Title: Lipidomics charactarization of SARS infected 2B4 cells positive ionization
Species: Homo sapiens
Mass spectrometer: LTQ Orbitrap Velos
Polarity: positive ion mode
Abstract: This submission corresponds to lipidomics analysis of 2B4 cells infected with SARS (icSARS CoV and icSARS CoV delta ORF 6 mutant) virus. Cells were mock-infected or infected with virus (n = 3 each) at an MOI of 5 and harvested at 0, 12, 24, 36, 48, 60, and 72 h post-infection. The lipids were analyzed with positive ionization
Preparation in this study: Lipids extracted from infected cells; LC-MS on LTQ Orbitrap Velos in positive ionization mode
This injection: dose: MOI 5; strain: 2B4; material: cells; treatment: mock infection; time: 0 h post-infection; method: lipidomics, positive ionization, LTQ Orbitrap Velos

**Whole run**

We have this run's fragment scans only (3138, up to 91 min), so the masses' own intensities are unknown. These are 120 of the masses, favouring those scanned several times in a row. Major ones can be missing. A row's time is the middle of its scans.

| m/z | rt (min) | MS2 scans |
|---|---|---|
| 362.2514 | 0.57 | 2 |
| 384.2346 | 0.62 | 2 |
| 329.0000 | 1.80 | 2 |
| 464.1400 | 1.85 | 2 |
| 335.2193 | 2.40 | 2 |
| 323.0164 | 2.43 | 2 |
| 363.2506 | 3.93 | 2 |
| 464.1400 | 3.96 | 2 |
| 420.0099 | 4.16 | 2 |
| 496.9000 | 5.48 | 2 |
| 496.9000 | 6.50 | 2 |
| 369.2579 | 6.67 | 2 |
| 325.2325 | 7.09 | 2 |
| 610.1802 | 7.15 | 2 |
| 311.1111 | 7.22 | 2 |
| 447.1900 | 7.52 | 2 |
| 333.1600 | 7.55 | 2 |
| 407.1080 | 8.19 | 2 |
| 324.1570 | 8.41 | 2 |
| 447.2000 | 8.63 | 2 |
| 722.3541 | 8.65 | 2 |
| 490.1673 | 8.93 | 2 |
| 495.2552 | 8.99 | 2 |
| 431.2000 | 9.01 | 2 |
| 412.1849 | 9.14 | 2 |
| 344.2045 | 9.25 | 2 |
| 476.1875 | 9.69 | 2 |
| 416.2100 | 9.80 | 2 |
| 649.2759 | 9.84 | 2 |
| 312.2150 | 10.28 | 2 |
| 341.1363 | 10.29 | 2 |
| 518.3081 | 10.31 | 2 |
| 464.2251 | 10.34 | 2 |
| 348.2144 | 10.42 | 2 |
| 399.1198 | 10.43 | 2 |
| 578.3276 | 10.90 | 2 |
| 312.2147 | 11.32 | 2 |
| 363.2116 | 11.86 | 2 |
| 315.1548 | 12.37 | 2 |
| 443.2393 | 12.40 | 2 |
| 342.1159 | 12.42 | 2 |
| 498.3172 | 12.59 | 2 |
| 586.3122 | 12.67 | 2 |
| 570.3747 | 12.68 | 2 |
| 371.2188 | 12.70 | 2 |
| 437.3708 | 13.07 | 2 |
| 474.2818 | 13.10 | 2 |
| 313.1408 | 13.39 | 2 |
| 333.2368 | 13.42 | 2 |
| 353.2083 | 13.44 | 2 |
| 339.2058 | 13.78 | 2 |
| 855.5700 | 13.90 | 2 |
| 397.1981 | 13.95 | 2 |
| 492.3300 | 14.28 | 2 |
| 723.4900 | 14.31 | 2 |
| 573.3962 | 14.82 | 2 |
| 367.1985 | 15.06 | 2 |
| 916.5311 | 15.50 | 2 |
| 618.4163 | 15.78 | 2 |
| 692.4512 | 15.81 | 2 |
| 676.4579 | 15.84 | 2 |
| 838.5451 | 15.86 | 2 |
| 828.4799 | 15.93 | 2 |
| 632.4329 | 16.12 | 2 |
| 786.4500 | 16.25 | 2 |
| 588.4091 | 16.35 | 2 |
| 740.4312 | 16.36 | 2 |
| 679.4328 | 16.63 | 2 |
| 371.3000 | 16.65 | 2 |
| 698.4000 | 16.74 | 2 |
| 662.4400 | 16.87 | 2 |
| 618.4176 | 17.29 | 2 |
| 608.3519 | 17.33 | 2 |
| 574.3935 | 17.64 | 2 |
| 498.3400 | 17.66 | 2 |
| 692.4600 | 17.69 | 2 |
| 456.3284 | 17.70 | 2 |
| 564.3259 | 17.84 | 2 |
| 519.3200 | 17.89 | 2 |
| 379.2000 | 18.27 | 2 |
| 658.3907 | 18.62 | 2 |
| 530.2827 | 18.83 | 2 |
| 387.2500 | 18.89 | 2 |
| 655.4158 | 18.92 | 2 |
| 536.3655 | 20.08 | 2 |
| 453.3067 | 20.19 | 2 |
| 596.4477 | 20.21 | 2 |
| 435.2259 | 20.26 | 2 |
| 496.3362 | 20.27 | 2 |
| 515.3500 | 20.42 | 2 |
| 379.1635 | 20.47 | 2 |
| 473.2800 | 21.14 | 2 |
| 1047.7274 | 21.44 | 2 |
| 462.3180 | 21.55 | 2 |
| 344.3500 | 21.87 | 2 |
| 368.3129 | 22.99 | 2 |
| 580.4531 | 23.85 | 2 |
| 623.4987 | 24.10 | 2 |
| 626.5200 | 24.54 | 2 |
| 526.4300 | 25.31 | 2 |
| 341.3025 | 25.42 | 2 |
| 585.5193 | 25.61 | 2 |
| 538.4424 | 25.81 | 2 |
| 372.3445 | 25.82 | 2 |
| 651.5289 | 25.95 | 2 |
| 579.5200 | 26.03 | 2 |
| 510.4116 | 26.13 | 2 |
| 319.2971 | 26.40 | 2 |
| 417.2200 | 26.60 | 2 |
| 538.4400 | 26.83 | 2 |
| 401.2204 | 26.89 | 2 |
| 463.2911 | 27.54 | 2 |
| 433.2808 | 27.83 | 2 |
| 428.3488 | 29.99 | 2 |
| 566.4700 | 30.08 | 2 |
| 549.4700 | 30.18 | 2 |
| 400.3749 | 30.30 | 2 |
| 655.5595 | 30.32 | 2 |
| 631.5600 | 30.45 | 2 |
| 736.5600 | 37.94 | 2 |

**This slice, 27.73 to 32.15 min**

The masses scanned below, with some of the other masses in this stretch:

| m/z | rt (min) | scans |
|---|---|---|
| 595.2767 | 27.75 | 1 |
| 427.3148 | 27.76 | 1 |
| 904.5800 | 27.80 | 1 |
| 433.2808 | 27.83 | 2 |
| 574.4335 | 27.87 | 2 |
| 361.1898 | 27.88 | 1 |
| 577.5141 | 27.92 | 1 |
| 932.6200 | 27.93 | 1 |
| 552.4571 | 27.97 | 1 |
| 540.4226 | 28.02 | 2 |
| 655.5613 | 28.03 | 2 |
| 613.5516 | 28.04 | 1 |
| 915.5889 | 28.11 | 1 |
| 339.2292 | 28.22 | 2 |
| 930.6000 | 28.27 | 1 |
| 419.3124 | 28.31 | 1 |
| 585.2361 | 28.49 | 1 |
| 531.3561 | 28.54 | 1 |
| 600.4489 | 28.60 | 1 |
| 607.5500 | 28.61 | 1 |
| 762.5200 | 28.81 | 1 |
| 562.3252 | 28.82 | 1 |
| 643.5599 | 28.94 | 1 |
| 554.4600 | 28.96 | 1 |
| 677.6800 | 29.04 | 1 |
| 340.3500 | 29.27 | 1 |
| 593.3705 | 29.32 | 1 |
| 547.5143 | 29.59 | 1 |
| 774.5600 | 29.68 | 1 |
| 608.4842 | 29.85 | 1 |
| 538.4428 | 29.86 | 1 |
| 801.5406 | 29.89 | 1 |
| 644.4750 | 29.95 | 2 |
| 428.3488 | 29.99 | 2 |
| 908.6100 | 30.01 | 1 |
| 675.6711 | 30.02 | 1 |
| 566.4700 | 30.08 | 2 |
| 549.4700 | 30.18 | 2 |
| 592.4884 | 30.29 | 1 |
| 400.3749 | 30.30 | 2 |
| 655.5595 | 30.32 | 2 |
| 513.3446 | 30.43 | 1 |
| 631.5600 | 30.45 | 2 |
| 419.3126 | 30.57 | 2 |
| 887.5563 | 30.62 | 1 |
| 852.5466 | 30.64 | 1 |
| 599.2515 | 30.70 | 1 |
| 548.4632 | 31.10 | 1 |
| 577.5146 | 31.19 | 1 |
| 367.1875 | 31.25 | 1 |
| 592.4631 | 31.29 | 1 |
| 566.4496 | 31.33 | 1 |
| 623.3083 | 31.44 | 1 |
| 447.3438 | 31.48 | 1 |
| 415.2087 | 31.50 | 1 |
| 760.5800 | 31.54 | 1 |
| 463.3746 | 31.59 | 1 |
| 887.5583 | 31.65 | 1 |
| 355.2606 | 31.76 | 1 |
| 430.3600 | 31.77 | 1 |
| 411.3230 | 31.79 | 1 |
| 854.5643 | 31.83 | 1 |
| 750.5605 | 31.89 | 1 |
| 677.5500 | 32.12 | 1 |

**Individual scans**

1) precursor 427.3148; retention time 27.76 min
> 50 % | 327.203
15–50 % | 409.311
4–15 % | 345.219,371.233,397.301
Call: Tentative formulas, best first: C23H43N2O5+ 0.08. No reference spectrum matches.

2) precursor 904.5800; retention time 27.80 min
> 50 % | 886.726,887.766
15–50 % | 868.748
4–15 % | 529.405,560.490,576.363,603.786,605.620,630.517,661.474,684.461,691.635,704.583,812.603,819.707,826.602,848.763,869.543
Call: Tentative composition C47H87NO13P+. A better scan would help confirm this. Much of the strong signal is not assigned to this ion.

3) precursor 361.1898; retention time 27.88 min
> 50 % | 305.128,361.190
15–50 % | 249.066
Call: Tentative composition C21H30O3P+. (p = 0.63). Class: Benzene and substituted derivatives.
Chance of each structure for C21H29O3P [M+H]+:
- CC(C)(C)c1ccc(OP(C)(=O)Oc2ccc(C(C)(C)C)cc2)cc1, p=19%
- CC(C)(C)c1ccccc1OP(C)(=O)Oc1ccccc1C(C)(C)C (in silico), p=3%
- other, p=78%
Fragment ions:
- m/z 249.066 C13H14O3P+
- m/z 305.128 C17H22O3P+
- m/z 361.190 precursor

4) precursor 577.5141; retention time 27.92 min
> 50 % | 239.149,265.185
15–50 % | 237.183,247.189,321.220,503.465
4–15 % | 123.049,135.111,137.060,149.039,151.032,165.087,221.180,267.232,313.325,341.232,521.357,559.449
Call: Ion formula C37H69O4+; adduct and structure open. A better scan would help confirm this.

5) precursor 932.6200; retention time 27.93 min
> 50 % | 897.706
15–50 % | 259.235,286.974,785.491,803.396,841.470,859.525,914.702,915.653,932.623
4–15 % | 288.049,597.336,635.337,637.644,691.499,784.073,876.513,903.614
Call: Tentative composition C49H91NO13P+. A better scan would help confirm this. Much of the strong signal is not assigned to this ion.

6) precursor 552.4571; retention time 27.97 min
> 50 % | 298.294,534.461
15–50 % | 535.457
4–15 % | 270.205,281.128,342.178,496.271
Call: Tentative composition C33H62NO5+. A better scan would help confirm this.

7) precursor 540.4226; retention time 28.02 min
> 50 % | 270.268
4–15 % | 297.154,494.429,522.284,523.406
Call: Tentative composition C31H58NO6+. A better scan would help confirm this. Much of the strong signal is not assigned to this ion.

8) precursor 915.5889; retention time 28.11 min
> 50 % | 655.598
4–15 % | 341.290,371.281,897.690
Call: Likely the lipid PI 40:4 (C49H87O13P, [M+H]+). A better scan would help confirm this. (p = 0.71).
Fragment ions:
- m/z 655.598 C44H79O3+

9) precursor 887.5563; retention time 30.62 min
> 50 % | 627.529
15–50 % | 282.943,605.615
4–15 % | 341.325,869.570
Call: Likely the lipid PI 38:4 (C47H83O13P, [M+H]+). (p = 0.74).
Fragment ions:
- m/z 627.529 C41H71O4+

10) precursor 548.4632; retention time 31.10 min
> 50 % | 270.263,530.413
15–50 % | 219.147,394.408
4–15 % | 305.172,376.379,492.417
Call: Tentative composition C34H62NO4+. A better scan would help confirm this. Much of the strong signal is not assigned to this ion.

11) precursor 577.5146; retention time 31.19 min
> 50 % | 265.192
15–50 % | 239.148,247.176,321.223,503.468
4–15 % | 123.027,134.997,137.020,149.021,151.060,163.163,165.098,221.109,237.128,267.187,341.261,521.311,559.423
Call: Ion formula C37H69O4+; adduct and structure open. A better scan would help confirm this.

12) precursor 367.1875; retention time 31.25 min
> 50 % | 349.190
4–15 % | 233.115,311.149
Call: Ion formula C23H27O4+; adduct and structure open. A better scan would help confirm this. Much of the strong signal is not assigned to this ion.

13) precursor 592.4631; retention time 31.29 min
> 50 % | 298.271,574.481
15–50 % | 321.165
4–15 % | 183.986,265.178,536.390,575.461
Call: Ion C32H67NO6P+, likely [M+H]+ of C32H66NO6P; structure open. (p = 0.81). Class: Glycerophospholipids. A better scan would help confirm this.
Fragment ions:
- m/z 265.178 C16H25O3+
- m/z 298.271 C18H36NO2+

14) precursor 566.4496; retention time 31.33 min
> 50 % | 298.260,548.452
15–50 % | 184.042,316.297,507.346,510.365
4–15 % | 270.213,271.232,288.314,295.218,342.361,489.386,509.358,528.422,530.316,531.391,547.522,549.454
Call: Ion formula C30H65NO6P+; adduct and structure open. A better scan would help confirm this.

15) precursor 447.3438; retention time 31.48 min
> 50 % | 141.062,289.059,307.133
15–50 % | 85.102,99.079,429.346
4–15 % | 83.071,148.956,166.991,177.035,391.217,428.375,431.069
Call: Tentative composition C28H47O4+. Much of the strong signal is not assigned to this ion.

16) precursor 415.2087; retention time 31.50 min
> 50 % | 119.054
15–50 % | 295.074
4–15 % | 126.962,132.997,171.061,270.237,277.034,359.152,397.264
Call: Tentative composition C24H31O6+. A better scan would help confirm this.

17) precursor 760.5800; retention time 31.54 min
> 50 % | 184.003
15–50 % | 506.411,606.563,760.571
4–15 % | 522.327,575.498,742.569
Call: Tentative composition C42H83NO8P+. A better scan would help confirm this.

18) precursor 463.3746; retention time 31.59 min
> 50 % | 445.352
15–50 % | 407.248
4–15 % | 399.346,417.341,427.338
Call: Ion formula C29H51O4+; adduct and structure open. A better scan would help confirm this. Much of the strong signal is not assigned to this ion.

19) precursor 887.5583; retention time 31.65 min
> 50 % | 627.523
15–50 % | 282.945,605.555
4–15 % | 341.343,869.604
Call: Ion formula C45H85NaO13P+; adduct and structure open. A better scan would help confirm this.

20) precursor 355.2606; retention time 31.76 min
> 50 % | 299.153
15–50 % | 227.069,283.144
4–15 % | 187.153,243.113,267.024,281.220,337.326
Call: Tentative composition C24H35O2+. A better scan would help confirm this. Much of the strong signal is not assigned to this ion.

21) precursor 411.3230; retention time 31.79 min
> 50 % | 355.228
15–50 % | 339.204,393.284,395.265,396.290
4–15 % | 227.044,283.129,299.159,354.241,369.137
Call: Tentative composition C28H43O2+. A better scan would help confirm this. Much of the strong signal is not assigned to this ion.

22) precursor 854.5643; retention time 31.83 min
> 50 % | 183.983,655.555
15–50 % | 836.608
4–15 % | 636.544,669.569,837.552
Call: Tentative composition C50H81NO8P+. A better scan would help confirm this. (p = 0.70)

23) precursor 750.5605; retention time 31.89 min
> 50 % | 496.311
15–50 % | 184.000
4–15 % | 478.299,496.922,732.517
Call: A weak lead: PC 32:0;O, C40H80NO9P, [M+H]+. A better scan would help confirm this. (p = 0.68).
Fragment ions:
- m/z 184.000 C3H7NO6P+

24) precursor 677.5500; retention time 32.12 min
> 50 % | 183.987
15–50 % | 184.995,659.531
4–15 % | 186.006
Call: Tentative composition C37H78N2O6P+. A better scan would help confirm this.

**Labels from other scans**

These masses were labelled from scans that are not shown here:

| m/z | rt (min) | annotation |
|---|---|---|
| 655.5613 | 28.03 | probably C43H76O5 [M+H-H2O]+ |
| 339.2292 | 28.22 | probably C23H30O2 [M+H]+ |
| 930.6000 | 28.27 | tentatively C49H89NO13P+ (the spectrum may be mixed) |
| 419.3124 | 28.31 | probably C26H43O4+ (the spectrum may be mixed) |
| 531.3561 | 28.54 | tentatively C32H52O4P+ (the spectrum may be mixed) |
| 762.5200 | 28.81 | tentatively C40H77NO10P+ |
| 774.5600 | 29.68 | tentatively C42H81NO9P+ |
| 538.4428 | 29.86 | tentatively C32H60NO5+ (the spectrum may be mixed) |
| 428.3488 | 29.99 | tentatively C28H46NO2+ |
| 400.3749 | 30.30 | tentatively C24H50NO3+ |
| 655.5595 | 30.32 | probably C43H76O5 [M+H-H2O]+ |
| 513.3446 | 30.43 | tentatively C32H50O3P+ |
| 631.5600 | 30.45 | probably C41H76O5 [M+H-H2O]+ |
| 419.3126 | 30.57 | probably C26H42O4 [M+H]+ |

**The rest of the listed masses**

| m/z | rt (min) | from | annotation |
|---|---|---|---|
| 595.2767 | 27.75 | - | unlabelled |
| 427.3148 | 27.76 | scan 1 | unlabelled |
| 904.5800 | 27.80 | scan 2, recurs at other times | tentatively C47H87NO13P+ (the spectrum may be mixed) (perhaps background, or a peak's tail) |
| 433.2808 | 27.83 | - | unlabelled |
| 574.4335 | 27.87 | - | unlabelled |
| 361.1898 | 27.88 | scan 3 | tentatively C21H30O3P+ |
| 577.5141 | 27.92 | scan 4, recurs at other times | probably C37H69O4+ (perhaps background, or a peak's tail) |
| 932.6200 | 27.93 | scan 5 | tentatively C49H91NO13P+ (the spectrum may be mixed) |
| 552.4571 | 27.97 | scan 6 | tentatively C33H62NO5+ |
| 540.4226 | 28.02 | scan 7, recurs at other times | tentatively C31H58NO6+ (the spectrum may be mixed) (perhaps background, or a peak's tail) |
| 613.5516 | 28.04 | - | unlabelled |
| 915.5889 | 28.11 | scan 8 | likely PI 40:4, C49H87O13P [M+H]+ |
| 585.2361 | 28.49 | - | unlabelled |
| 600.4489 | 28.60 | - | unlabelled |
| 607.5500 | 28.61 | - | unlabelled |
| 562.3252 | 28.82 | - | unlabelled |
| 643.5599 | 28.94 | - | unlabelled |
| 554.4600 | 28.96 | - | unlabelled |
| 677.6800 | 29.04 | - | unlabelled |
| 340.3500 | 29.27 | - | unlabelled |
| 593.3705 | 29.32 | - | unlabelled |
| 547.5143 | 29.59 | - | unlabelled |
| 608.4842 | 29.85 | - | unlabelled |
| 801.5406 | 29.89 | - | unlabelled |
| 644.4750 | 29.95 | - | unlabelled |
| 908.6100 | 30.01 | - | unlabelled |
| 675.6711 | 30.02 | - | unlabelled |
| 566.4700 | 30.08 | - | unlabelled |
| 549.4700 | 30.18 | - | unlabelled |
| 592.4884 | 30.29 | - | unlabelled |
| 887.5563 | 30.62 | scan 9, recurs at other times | likely PI 38:4, C47H83O13P [M+H]+ (perhaps background, or a peak's tail) |
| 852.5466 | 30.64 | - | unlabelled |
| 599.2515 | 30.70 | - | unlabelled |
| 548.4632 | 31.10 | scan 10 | tentatively C34H62NO4+ (the spectrum may be mixed) |
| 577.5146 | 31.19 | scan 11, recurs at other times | probably C37H69O4+ (perhaps background, or a peak's tail) |
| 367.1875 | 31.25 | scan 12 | probably C23H27O4+ (the spectrum may be mixed) |
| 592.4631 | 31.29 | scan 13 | probably C32H66NO6P [M+H]+ |
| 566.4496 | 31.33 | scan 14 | probably C30H65NO6P+ |
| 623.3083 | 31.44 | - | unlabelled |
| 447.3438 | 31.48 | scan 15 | tentatively C28H47O4+ (the spectrum may be mixed) |
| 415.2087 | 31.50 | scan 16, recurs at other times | tentatively C24H31O6+ (perhaps background, or a peak's tail) |
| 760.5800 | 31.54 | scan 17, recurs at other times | tentatively C42H83NO8P+ (perhaps background, or a peak's tail) |
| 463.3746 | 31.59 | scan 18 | probably C29H51O4+ (the spectrum may be mixed) |
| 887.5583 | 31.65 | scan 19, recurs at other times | probably C45H85NaO13P+ (perhaps background, or a peak's tail) |
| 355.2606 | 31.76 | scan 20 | tentatively C24H35O2+ (the spectrum may be mixed) |
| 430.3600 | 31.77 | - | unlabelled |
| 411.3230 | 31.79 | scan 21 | tentatively C28H43O2+ (the spectrum may be mixed) |
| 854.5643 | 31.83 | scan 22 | tentatively C50H81NO8P+ |
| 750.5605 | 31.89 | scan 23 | tentatively PC 32:0;O, C40H80NO9P [M+H]+ |
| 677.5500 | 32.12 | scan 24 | tentatively C37H78N2O6P+ |